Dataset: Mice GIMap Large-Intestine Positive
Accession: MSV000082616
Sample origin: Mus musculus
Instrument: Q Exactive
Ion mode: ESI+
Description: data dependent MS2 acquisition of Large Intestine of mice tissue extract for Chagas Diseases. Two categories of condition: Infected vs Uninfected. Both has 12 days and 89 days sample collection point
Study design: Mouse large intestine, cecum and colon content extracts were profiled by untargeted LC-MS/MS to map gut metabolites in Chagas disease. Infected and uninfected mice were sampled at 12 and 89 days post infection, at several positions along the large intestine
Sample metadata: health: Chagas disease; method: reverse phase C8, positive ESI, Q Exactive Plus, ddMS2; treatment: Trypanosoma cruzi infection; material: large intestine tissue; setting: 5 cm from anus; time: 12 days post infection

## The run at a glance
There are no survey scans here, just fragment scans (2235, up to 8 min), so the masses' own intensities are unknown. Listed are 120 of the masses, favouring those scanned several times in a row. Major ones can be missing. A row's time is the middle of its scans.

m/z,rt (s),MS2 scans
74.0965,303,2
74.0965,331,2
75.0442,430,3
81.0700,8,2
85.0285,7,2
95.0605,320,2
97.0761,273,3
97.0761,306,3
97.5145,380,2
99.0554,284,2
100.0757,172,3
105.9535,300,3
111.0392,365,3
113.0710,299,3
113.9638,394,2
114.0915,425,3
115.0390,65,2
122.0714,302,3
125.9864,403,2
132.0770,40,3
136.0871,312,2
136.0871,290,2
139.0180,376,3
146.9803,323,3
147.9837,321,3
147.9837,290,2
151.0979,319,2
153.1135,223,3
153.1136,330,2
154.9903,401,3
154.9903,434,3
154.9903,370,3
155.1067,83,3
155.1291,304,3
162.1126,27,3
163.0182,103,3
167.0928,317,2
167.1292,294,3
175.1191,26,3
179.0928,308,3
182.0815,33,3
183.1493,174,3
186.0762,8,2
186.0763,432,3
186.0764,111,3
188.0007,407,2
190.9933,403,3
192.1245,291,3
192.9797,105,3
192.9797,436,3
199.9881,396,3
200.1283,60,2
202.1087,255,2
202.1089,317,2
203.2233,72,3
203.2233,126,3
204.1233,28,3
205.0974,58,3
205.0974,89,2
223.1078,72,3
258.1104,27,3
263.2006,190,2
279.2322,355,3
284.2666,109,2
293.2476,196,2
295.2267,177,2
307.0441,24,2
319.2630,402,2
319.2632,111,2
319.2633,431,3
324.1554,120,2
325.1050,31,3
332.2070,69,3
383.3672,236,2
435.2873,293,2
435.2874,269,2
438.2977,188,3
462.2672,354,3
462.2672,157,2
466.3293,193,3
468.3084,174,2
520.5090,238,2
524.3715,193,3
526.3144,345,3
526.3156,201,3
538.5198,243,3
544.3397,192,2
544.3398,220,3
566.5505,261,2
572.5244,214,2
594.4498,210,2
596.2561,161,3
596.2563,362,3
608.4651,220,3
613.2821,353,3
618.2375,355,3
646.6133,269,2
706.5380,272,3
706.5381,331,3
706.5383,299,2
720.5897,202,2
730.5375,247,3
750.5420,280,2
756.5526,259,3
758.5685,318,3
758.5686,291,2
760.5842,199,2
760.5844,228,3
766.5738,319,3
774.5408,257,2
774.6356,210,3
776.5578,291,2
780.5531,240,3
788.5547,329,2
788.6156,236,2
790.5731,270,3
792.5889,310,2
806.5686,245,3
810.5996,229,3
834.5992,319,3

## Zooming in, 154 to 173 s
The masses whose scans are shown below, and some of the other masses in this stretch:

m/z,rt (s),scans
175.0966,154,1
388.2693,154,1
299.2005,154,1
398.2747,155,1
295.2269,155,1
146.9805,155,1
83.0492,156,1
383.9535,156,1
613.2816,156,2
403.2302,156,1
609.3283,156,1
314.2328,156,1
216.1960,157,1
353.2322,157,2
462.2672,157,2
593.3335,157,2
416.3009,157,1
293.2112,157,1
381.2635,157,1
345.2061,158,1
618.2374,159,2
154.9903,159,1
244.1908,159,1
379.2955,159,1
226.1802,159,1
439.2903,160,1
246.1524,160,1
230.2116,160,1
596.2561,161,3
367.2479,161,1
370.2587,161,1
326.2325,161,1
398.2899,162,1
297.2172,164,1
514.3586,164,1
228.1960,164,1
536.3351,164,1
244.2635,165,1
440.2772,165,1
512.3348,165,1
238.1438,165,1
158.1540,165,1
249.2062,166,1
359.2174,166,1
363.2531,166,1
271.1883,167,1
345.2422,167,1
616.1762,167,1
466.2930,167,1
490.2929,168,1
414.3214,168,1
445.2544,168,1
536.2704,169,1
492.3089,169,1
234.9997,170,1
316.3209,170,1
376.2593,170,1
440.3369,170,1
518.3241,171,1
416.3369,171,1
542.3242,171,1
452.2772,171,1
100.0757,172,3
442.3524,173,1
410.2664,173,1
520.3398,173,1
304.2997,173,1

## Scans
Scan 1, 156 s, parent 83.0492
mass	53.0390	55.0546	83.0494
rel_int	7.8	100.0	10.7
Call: The ion is C5H7O+. Possibly formed in the source. Estimated probability 1.00.
Peak assignments:
83.0494 C5H7O+ precursor
55.0546 C4H7+ loss of CO
53.0390 C4H5+ loss of CH2O

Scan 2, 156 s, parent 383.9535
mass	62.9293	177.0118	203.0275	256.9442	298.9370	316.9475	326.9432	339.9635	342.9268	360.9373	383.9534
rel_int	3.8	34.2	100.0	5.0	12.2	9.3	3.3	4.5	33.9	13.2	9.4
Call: Reads as inorganic or metal-containing ion. Estimated probability 0.80.

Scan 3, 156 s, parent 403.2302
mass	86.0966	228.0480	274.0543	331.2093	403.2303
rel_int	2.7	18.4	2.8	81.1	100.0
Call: Tentative composition C18H36NaO8+. Estimated probability 0.66.
Ranked candidates for C18H36O8 [M+Na]+:
0.18 CC(O)COC(C)COC(C)COC(C)COC(C)COCCC(=O)O
0.11 CCC(C)COCCOCCOCCOCCOCCOCCC(=O)O
0.03 CC(O)COC(C)COC(C)COC(C)COC(C)COC(C)C(=O)O (in silico)
0.68 none of these
Peak assignments:
403.2303 C18H36NaO8+ precursor
331.2093 C15H32NaO6+ loss of C3H4O2

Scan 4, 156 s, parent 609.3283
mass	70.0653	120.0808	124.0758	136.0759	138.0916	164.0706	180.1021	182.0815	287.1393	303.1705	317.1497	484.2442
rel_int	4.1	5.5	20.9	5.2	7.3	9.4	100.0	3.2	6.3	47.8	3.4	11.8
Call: C33H45N4O7+; most likely C33H44N4O7 as [M+H]+. No structure assigned. Estimated probability 0.95.
Peak assignments:
484.2442 C26H34N3O6+ loss of C7H11NO
303.1705 C17H23N2O3+
287.1393 C16H19N2O3+
180.1021 C10H14NO2+
164.0706 C9H10NO2+
138.0916 C8H12NO+
136.0759 C8H10NO+
124.0758 C7H10NO+
120.0808 C8H10N+
70.0653 C4H8N+

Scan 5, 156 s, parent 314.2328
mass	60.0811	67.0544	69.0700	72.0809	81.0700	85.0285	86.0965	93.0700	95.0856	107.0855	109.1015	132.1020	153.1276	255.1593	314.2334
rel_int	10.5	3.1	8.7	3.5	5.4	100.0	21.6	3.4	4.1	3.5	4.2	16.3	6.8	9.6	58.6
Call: Lipid: CAR 10:1 (C17H31NO4, [M+H]+).
Peak assignments:
314.2334 C17H32NO4+ precursor
255.1593 C14H23O4+ loss of C3H9N
153.1276 C10H17O+ loss of C7H15NO3
132.1020 C6H14NO2+ loss of C11H18O2
109.1015 C8H13+
95.0856 C7H11+
86.0965 C5H12N+
85.0285 C4H5O2+
81.0700 C6H9+
69.0700 C5H9+
60.0811 C3H10N+

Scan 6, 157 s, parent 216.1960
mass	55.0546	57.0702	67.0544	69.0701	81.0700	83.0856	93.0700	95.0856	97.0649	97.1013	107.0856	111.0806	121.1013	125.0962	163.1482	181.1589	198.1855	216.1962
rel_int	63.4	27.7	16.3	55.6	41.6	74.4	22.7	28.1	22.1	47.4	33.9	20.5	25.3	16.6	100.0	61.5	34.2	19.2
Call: The ion is C12H26NO2+. Estimated probability 1.00.
Peak assignments:
216.1962 C12H26NO2+ precursor
198.1855 C12H24NO+ loss of H2O
181.1589 C12H21O+ loss of H2O + NH3
163.1482 C12H19+ loss of 2 H2O + NH3
121.1013 C9H13+
111.0806 C7H11O+
107.0856 C8H11+
97.1013 C7H13+ loss of C5H13NO2
97.0649 C6H9O+
95.0856 C7H11+
93.0700 C7H9+
83.0856 C6H11+ loss of C6H15NO2
81.0700 C6H9+
69.0701 C5H9+ loss of C7H17NO2
67.0544 C5H7+
57.0702 C4H9+ loss of C8H17NO2
55.0546 C4H7+ loss of C8H19NO2

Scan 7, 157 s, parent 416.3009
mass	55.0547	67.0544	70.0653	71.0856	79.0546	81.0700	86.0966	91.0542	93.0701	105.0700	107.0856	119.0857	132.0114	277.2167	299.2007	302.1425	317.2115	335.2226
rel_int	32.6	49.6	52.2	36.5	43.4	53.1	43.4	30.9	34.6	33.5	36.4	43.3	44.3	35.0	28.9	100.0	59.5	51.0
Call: The ion is C22H42NO6+. A better scan would help confirm this. Estimated probability 0.90.
Peak assignments:
335.2226 C20H31O4+
317.2115 C20H29O3+
299.2007 C20H27O2+
119.0857 C9H11+
107.0856 C8H11+
105.0700 C8H9+
93.0701 C7H9+
91.0542 C7H7+
86.0966 C5H12N+
81.0700 C6H9+
79.0546 C6H7+
71.0856 C5H11+
70.0653 C4H8N+
67.0544 C5H7+
55.0547 C4H7+

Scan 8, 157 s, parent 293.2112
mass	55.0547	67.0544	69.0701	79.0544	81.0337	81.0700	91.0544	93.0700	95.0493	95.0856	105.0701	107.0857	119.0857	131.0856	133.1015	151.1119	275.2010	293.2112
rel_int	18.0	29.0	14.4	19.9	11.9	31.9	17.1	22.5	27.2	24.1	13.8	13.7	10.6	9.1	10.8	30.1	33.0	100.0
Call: The ion is C18H29O3+. Estimated probability 1.00. Class: Fatty Acyls.
Peak assignments:
293.2112 C18H29O3+ precursor
275.2010 C18H27O2+ loss of H2O
151.1119 C10H15O+ loss of C8H14O2
133.1015 C10H13+ loss of C8H16O3
131.0856 C10H11+ loss of C8H18O3
119.0857 C9H11+ loss of C9H18O3
107.0857 C8H11+ loss of C10H18O3
105.0701 C8H9+ loss of C10H20O3
95.0856 C7H11+ loss of C11H18O3
95.0493 C6H7O+ loss of C12H22O2
93.0700 C7H9+
91.0544 C7H7+
81.0700 C6H9+
81.0337 C5H5O+
79.0544 C6H7+
69.0701 C5H9+
67.0544 C5H7+
55.0547 C4H7+

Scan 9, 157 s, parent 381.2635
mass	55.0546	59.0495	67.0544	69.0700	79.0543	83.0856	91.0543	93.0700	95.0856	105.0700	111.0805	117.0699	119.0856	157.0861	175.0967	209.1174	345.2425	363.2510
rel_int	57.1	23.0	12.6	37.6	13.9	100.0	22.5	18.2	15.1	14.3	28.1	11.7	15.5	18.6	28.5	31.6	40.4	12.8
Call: The ion is C22H37O5+. Estimated probability 0.99.
Peak assignments:
345.2425 C22H33O3+ loss of 2 H2O
209.1174 C12H17O3+ loss of C10H20O2
175.0967 C8H15O4+
157.0861 C8H13O3+
119.0856 C9H11+
117.0699 C9H9+
111.0805 C7H11O+
105.0700 C8H9+
95.0856 C7H11+
93.0700 C7H9+
91.0543 C7H7+
83.0856 C6H11+
79.0543 C6H7+
69.0700 C5H9+
67.0544 C5H7+
59.0495 C3H7O+
55.0546 C4H7+

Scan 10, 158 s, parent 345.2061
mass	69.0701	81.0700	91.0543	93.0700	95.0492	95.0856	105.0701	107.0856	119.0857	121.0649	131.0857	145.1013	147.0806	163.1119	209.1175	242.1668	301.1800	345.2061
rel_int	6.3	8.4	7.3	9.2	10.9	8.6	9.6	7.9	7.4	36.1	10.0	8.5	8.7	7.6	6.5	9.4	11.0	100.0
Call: [M+H]+ of C21H28O4; a weak lead is 21-hydroxypregn-4-ene-3,11,20-trione, CC12CCC(=O)C=C1CCC1C2C(=O)CC2(C)C(C(=O)CO)CCC12 or something close to it. Estimated probability 0.51.
Ranked candidates for C21H28O4 [M+H]+:
0.38 21-hydroxypregn-4-ene-3,11,20-trione, CC12CCC(=O)C=C1CCC1C2C(=O)CC2(C)C(C(=O)CO)CCC12
0.11 CC12C(=CC(=O)CC1O)CCC1C2=CCC2(C)C(C(=O)CO)CCC12
0.10 Anecortave, CC12CCC(=O)C=C1CCC1C2=CCC2(C)C1CCC2(O)C(=O)CO
0.10 CC12CC3OC34C(CCC3=CC(=O)CCC34C)C1CCC2C(=O)CO
0.09 18-Deoxyaldosterone, CC12CCC(=O)C=C1CCC1C2C2CC3(CO2)C(C(=O)CO)CCC13
0.22 none of these
Peak assignments:
345.2061 C21H29O4+ precursor
301.1800 C19H25O3+ loss of C2H4O
242.1668 C17H22O+•
209.1175 C12H17O3+ loss of C9H12O
163.1119 C11H15O+ loss of C10H14O3
147.0806 C10H11O+ loss of C11H18O3
145.1013 C11H13+
131.0857 C10H11+
121.0649 C8H9O+
119.0857 C9H11+
107.0856 C8H11+
105.0701 C8H9+
95.0856 C7H11+
95.0492 C6H7O+
93.0700 C7H9+
91.0543 C7H7+
81.0700 C6H9+
69.0701 C5H9+

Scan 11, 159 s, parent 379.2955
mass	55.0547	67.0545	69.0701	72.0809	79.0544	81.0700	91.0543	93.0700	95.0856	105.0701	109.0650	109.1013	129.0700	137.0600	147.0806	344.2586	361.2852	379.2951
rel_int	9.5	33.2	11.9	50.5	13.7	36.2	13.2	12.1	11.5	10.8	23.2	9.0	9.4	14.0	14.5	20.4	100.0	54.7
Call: C22H39N2O3+; most likely C22H38N2O3 as [M+H]+. No structure assigned. Estimated probability 0.73.
Peak assignments:
379.2951 C22H39N2O3+ precursor
361.2852 C22H37N2O2+ loss of H2O
344.2586 C22H34NO2+ loss of H2O + NH3
147.0806 C10H11O+
137.0600 C8H9O2+
129.0700 C10H9+
109.1013 C8H13+
109.0650 C7H9O+
105.0701 C8H9+
95.0856 C7H11+
93.0700 C7H9+
91.0543 C7H7+
81.0700 C6H9+
79.0544 C6H7+
72.0809 C4H10N+
69.0701 C5H9+
67.0545 C5H7+
55.0547 C4H7+

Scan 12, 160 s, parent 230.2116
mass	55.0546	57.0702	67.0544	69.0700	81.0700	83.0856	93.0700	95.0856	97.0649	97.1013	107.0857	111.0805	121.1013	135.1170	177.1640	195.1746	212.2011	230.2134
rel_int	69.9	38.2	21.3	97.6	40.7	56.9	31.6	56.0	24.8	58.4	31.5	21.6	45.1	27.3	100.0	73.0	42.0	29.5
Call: C13H28NO2+; most likely C13H27NO2 as [M+H]+. No structure assigned. Estimated probability 0.82.
Ranked candidates for C13H27NO2 [M+H]+:
0.07 NC(=O)CCCCCCCCCCCCO (in silico)
0.05 13-amino-tridecanoic acid, NCCCCCCCCCCCCC(=O)O
0.05 12-aminotridecanoic acid, CC(N)CCCCCCCCCCC(=O)O
0.83 none of these
Peak assignments:
230.2134 C13H28NO2+ precursor
212.2011 C13H26NO+ loss of H2O
195.1746 C13H23O+ loss of H2O + NH3
177.1640 C13H21+ loss of 2 H2O + NH3
135.1170 C10H15+
121.1013 C9H13+
111.0805 C7H11O+
107.0857 C8H11+
97.1013 C7H13+ loss of C6H15NO2
97.0649 C6H9O+
95.0856 C7H11+
93.0700 C7H9+
83.0856 C6H11+ loss of C7H17NO2
81.0700 C6H9+
69.0700 C5H9+ loss of C8H19NO2
67.0544 C5H7+
57.0702 C4H9+ loss of C9H19NO2
55.0546 C4H7+ loss of C9H21NO2

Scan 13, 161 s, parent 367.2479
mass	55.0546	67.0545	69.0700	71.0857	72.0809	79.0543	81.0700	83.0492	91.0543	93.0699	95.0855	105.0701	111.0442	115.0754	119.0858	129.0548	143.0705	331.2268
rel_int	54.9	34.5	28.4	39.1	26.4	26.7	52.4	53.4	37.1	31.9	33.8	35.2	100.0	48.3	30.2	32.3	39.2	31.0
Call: The ion is C21H35O5+. Another ion of the same compound would help confirm this. Estimated probability 0.92.
Peak assignments:
331.2268 C21H31O3+ loss of 2 H2O
143.0705 C7H11O3+
129.0548 C6H9O3+
119.0858 C9H11+
115.0754 C6H11O2+
111.0442 C6H7O2+
105.0701 C8H9+
95.0855 C7H11+
93.0699 C7H9+
91.0543 C7H7+
83.0492 C5H7O+
81.0700 C6H9+
79.0543 C6H7+
71.0857 C5H11+
69.0700 C5H9+
67.0545 C5H7+
55.0546 C4H7+

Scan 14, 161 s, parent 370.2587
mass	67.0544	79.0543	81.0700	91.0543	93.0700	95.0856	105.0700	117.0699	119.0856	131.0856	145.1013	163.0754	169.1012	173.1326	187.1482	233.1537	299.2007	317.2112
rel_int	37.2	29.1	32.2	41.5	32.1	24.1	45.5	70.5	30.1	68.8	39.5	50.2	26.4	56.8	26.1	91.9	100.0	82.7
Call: Prostaglandin E2, CCCCCC(O)C=CC1C(O)CC(=O)C1CC=CCCCC(=O)O or a close isomer (C20H32O5, [M+NH4]+). Estimated probability 0.90.
Ranked candidates for C20H32O5 [M+NH4]+:
0.34 Prostaglandin E2, CCCCCC(O)C=CC1C(O)CC(=O)C1CC=CCCCC(=O)O
0.06 PGI2, CCCCCC(O)C=CC1C(O)CC2OC(=CCCCC(=O)O)CC21
0.06 CCCCCC=CCC(O)C=CC1C(=O)CC(O)C1CCCC(=O)O
0.04 CCCCC(O)CC=CC1C(O)CC(=O)C1CC=CCCCC(=O)O
0.03 CCCCCC(O)C=CC1C(O)CC2OCC(=CCCCC(=O)O)C21
0.47 none of these
Peak assignments:
317.2112 C20H29O3+ loss of 2 H2O + NH3
299.2007 C20H27O2+
187.1482 C14H19+
173.1326 C13H17+
169.1012 C13H13+
163.0754 C10H11O2+
145.1013 C11H13+
131.0856 C10H11+
119.0856 C9H11+
117.0699 C9H9+
105.0700 C8H9+
95.0856 C7H11+
93.0700 C7H9+
91.0543 C7H7+
81.0700 C6H9+
79.0543 C6H7+
67.0544 C5H7+

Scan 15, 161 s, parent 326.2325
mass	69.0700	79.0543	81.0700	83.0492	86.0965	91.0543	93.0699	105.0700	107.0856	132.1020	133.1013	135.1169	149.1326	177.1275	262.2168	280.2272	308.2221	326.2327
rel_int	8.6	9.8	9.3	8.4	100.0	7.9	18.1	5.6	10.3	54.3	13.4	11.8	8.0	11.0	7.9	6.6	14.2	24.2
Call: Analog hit: JA-L-Ile | CCC=CCC1C(=O)CCC1CC(=O)NC(C(=O)O)C(C)CC | [M+H]+ | delta +2.0157 | +H2. Likely C18H31NO4, observed as [M+H]+. The formula is firmer than the structure.
Peak assignments:
326.2327 C18H32NO4+ precursor
308.2221 C18H30NO3+ loss of H2O
280.2272 C17H30NO2+ loss of CH2O2
262.2168 C17H28NO+ loss of CH2O2 + H2O
177.1275 C12H17O+ loss of C6H15NO3
149.1326 C11H17+ loss of C7H15NO4
135.1169 C10H15+ loss of C8H17NO4
133.1013 C10H13+ loss of C8H19NO4
132.1020 C6H14NO2+ loss of C12H18O2
107.0856 C8H11+
105.0700 C8H9+
93.0699 C7H9+
91.0543 C7H7+
86.0965 C5H12N+
83.0492 C5H7O+
81.0700 C6H9+
79.0543 C6H7+
69.0700 C5H9+

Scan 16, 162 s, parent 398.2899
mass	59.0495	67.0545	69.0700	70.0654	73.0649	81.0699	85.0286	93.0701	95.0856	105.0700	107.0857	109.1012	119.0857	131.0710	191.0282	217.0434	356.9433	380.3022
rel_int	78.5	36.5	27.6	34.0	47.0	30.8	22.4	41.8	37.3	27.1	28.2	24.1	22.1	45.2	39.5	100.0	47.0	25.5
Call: Tentative composition C22H40NO5+. Estimated probability 0.69.
Peak assignments:
131.0710 C6H11O3+
119.0857 C9H11+
109.1012 C8H13+
107.0857 C8H11+
105.0700 C8H9+
95.0856 C7H11+
93.0701 C7H9+
85.0286 C4H5O2+
81.0699 C6H9+
73.0649 C4H9O+
69.0700 C5H9+
67.0545 C5H7+
59.0495 C3H7O+

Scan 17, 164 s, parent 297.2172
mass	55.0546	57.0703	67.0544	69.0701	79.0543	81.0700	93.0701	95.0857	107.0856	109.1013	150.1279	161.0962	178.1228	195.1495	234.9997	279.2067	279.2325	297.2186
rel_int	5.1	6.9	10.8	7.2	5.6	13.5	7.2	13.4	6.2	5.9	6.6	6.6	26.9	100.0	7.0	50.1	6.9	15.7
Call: The ion is C16H29N2O3+. Estimated probability 0.97.
Peak assignments:
297.2186 C16H29N2O3+ precursor
279.2067 C16H27N2O2+ loss of H2O
195.1495 C11H19N2O+ loss of C5H10O2
178.1228 C11H16NO+ loss of C5H13NO2
161.0962 C11H13O+
150.1279 C10H16N+ loss of C6H13NO3
109.1013 C8H13+ loss of C8H16N2O3
107.0856 C8H11+ loss of C8H18N2O3
95.0857 C7H11+
93.0701 C7H9+
81.0700 C6H9+
79.0543 C6H7+
69.0701 C5H9+
67.0544 C5H7+
57.0703 C4H9+
55.0546 C4H7+

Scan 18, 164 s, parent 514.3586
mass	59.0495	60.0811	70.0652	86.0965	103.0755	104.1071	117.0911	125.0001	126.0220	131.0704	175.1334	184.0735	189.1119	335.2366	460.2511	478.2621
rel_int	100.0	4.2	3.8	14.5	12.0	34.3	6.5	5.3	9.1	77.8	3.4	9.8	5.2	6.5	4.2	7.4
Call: The ion is C24H52NO10+. Estimated probability 0.94.
Peak assignments:
189.1119 C9H17O4+
131.0704 C6H11O3+
117.0911 C6H13O2+
103.0755 C5H11O2+
59.0495 C3H7O+

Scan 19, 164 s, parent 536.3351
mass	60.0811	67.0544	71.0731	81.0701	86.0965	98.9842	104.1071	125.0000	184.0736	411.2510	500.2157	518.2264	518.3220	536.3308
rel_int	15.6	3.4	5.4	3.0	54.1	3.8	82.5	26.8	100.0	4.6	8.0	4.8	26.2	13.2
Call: C26H51NO8P+; most likely C26H50NO8P as [M+H]+. No structure assigned. Estimated probability 0.96.
Peak assignments:
536.3308 C26H51NO8P+ precursor
411.2510 C19H40O7P+ loss of C7H11NO
184.0736 C5H15NO4P+
125.0000 C2H6O4P+
104.1071 C5H14NO+
86.0965 C5H12N+
60.0811 C3H10N+

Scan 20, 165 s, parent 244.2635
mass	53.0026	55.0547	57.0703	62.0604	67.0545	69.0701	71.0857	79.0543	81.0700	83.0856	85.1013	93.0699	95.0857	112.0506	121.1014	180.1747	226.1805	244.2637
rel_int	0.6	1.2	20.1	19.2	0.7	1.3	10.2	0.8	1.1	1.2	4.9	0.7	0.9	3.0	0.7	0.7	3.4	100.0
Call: The ion is C15H34NO+. Estimated probability 1.00.
Peak assignments:
244.2637 C15H34NO+ precursor
95.0857 C7H11+
85.1013 C6H13+ loss of C9H21NO
83.0856 C6H11+
81.0700 C6H9+
71.0857 C5H11+ loss of C10H23NO
69.0701 C5H9+
62.0604 C2H8NO+ loss of C13H26
57.0703 C4H9+ loss of C11H25NO
55.0547 C4H7+

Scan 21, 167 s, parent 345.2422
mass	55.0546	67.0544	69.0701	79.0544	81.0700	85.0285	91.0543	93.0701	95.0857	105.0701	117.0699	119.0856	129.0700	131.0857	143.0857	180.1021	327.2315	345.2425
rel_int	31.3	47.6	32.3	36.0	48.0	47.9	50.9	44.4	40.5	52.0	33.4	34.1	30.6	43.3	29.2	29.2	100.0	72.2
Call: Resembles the [M+H-H2O]+ spectrum of Prostaglandin A1 (CCCCCC(O)C=CC1C=CC(=O)C1CCCCCCC(=O)O, m/z 319.2268); the precursor differs by +C2H2. Ion formula C22H33O3+. Probably C2H2 more (two carbons and a double bond); the site is not known. The link is tentative.
Peak assignments:
345.2425 C22H33O3+ precursor
327.2315 C22H31O2+ loss of H2O
143.0857 C11H11+
131.0857 C10H11+
129.0700 C10H9+
119.0856 C9H11+
117.0699 C9H9+
105.0701 C8H9+
95.0857 C7H11+
93.0701 C7H9+
91.0543 C7H7+
81.0700 C6H9+
79.0544 C6H7+
69.0701 C5H9+
67.0544 C5H7+
55.0546 C4H7+

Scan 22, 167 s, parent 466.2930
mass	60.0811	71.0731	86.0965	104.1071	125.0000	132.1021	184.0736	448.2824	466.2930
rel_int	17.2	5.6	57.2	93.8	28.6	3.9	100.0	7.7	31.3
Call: Lipid: LPC 14:1 (C22H44NO7P, [M+H]+). Double-bond position and branching are not determined.
Peak assignments:
466.2930 C22H45NO7P+ precursor
448.2824 C22H43NO6P+ loss of H2O
184.0736 C5H15NO4P+
125.0000 C2H6O4P+
104.1071 C5H14NO+
86.0965 C5H12N+
60.0811 C3H10N+

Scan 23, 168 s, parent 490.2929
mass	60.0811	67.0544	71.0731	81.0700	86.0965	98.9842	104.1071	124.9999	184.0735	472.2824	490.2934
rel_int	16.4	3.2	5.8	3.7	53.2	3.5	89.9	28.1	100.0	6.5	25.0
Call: lysophosphatidylcholine; LPC 16:3; C24H44NO7P; [M+H]+. The chain is known only by its carbons and double bonds.
Peak assignments:
490.2934 C24H45NO7P+ precursor
472.2824 C24H43NO6P+ loss of H2O
184.0735 C5H15NO4P+
124.9999 C2H6O4P+
104.1071 C5H14NO+
86.0965 C5H12N+
60.0811 C3H10N+

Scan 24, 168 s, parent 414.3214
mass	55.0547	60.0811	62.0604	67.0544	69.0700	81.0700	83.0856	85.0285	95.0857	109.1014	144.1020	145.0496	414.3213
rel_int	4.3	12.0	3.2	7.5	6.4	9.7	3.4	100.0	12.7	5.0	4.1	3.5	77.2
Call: CAR 16:1;O, C23H43NO5, [M+H]+; acylcarnitine by its class-specific fragments.
Peak assignments:
414.3213 C23H44NO5+ precursor
144.1020 C7H14NO2+
109.1014 C8H13+
95.0857 C7H11+
85.0285 C4H5O2+
81.0700 C6H9+
69.0700 C5H9+
67.0544 C5H7+
60.0811 C3H10N+
55.0547 C4H7+

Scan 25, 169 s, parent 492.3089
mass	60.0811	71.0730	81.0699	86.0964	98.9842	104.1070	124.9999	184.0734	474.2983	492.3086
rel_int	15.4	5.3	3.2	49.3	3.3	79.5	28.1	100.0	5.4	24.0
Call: lysophosphatidylcholine; LPC 16:2; C24H46NO7P; [M+H]+.
Peak assignments:
492.3086 C24H47NO7P+ precursor
474.2983 C24H45NO6P+ loss of H2O
184.0734 C5H15NO4P+
124.9999 C2H6O4P+
104.1070 C5H14NO+
86.0964 C5H12N+
60.0811 C3H10N+

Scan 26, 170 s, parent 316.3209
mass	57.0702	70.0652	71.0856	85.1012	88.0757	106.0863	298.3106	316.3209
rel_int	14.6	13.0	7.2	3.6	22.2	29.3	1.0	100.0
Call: The ion is C19H42NO2+. Estimated probability 1.00.
Peak assignments:
316.3209 C19H42NO2+ precursor
85.1012 C6H13+
71.0856 C5H11+
57.0702 C4H9+

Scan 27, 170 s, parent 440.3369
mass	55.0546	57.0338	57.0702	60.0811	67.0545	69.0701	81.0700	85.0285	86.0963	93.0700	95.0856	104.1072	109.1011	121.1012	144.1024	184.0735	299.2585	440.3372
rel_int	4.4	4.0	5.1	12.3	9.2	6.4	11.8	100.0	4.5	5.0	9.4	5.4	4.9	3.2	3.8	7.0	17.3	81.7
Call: CAR 18:2;O, C25H45NO5, [M+H]+; acylcarnitine by its class-specific fragments.
Peak assignments:
440.3372 C25H46NO5+ precursor
299.2585 C18H35O3+ loss of C7H11NO2
109.1011 C8H13+
104.1072 C5H14NO+
95.0856 C7H11+
93.0700 C7H9+
86.0963 C5H12N+
85.0285 C4H5O2+
81.0700 C6H9+
69.0701 C5H9+
67.0545 C5H7+
60.0811 C3H10N+
57.0702 C4H9+
55.0546 C4H7+

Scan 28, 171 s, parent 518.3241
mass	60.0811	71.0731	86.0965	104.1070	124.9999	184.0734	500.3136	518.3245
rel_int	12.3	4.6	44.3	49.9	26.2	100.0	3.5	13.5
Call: The ion is C24H50NNaO7P+. Another ion of the same compound would help confirm this. Estimated probability 0.95.
Peak assignments:
518.3245 C24H50NNaO7P+ precursor
104.1070 C5H14NO+
86.0965 C5H12N+
60.0811 C3H10N+

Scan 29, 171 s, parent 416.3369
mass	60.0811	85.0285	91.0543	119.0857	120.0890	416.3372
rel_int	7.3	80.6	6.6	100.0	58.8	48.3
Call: Fragments are those of a acylcarnitine. Mass fits CAR 16:0;O, C23H45NO5, as [M+H]+.
Peak assignments:
416.3372 C23H46NO5+ precursor
119.0857 C9H11+
91.0543 C7H7+
85.0285 C4H5O2+
60.0811 C3H10N+

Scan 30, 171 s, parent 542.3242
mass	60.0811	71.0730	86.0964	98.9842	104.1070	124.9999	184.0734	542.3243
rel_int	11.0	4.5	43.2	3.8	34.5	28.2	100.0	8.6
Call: The ion is C26H50NNaO7P+. Another ion of the same compound would help confirm this. Estimated probability 0.97.
Peak assignments:
542.3243 C26H50NNaO7P+ precursor
104.1070 C5H14NO+
86.0964 C5H12N+
60.0811 C3H10N+

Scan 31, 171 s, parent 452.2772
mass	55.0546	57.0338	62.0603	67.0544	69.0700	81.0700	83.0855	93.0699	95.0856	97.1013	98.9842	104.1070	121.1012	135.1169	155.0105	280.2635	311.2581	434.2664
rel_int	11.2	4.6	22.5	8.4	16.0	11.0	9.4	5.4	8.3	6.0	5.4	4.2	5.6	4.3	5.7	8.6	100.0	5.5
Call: Elutes with scan 24, and the two masses fit one molecule, C23H43NO5, as [M+H]+ there and [M+K]+ here. Without that clue: Fragments are those of a lysophosphatidylethanolamine. Mass fits LPE 16:1, C21H42NO7P, as [M+H]+.
Peak assignments:
434.2664 C21H41NO6P+ loss of H2O
311.2581 C19H35O3+ loss of C2H8NO4P
280.2635 C18H34NO+ loss of C3H9O6P
155.0105 C3H8O5P+
135.1169 C10H15+
121.1012 C9H13+
98.9842 H4O4P+
97.1013 C7H13+
95.0856 C7H11+
93.0699 C7H9+
83.0855 C6H11+
81.0700 C6H9+
69.0700 C5H9+
67.0544 C5H7+
62.0603 C2H8NO+
57.0338 C3H5O+
55.0546 C4H7+

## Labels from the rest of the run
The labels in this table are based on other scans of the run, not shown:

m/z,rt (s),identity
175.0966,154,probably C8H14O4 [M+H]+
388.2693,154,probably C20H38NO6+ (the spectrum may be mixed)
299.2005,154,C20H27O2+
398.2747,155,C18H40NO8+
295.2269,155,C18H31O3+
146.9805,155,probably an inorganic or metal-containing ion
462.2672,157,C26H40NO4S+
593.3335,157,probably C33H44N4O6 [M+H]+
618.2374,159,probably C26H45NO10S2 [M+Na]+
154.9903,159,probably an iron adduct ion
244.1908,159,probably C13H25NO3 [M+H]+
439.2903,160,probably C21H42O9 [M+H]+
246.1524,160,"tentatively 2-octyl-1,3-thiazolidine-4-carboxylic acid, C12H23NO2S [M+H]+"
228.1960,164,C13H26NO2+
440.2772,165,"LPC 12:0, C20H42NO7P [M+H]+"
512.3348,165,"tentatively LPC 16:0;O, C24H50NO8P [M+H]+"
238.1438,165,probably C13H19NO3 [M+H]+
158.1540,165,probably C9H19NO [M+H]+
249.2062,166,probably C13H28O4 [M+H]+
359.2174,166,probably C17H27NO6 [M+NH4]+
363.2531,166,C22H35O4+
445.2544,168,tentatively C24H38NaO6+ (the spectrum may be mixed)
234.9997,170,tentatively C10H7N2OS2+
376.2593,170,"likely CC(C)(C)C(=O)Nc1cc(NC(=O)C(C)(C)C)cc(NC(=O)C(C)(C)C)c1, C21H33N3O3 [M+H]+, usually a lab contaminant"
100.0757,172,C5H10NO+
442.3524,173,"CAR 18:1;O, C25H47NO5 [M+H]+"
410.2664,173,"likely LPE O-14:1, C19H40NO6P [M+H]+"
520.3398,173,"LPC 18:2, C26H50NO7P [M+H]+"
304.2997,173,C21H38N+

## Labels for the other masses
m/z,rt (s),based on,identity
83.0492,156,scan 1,C5H7O+
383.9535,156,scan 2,probably an inorganic or metal-containing ion
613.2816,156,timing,probably [M+NH4]+ of the molecule that gives 618.2374 (C26H45NO10S2)
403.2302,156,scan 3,tentatively C18H36NaO8+
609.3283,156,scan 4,probably C33H44N4O7 [M+H]+
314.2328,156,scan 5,"CAR 10:1, C17H31NO4 [M+H]+"
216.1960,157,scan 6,C12H26NO2+
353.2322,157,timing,probably [M+H]+ of the molecule that gives 370.2587 (Prostaglandin E2 or an isomer)
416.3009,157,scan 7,probably C22H42NO6+
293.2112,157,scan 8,C18H29O3+
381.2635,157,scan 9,C22H37O5+
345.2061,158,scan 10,"tentatively 21-hydroxypregn-4-ene-3,11,20-trione or an isomer, C21H28O4 [M+H]+"
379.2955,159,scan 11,probably C22H38N2O3 [M+H]+
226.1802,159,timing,probably [M+H-H2O]+ of the molecule that gives 244.1908 (C13H25NO3)
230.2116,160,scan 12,probably C13H27NO2 [M+H]+
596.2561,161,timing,probably [M+H]+ of the molecule that gives 618.2374 (C26H45NO10S2)
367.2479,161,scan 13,probably C21H35O5+
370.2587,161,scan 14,"Prostaglandin E2 or an isomer, C20H32O5 [M+NH4]+"
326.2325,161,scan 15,probably C18H31NO4 [M+H]+
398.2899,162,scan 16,tentatively C22H40NO5+
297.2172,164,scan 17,C16H29N2O3+
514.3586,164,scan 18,C24H52NO10+
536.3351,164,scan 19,probably C26H50NO8P [M+H]+
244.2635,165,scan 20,C15H34NO+
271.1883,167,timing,probably [M+Na]+ of the molecule that gives 249.2062 (C13H28O4)
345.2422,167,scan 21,C22H33O3+
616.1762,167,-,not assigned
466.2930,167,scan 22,"LPC 14:1, C22H44NO7P [M+H]+"
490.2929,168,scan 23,"LPC 16:3, C24H44NO7P [M+H]+"
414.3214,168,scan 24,"CAR 16:1;O, C23H43NO5 [M+H]+"
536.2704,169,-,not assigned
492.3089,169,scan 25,"LPC 16:2, C24H46NO7P [M+H]+"
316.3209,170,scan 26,C19H42NO2+
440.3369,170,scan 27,"CAR 18:2;O, C25H45NO5 [M+H]+"
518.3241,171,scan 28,probably C24H50NNaO7P+
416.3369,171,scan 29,"CAR 16:0;O, C23H45NO5 [M+H]+"
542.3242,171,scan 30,probably C26H50NNaO7P+
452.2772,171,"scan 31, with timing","LPE 16:1, C21H42NO7P [M+H]+, though it may just be [M+K]+ of the molecule that gives 414.3214 (CAR 16:1;O)"

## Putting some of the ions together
- At 159 s, 3 masses probably come from one molecule, C26H45NO10S2: 618.2374 [M+Na]+, 596.2561 [M+H]+ and 613.2816 [M+NH4]+.
- At 159 s, 2 masses probably come from one molecule, C13H25NO3: 244.1908 [M+H]+ and 226.1802 [M+H-H2O]+.
- At 161 s, 2 masses probably come from one molecule, Prostaglandin E2 or an isomer (C20H32O5): 370.2587 [M+NH4]+ and 353.2322 [M+H]+.
- At 166 s, 2 masses probably come from one molecule, C13H28O4: 249.2062 [M+H]+ and 271.1883 [M+Na]+.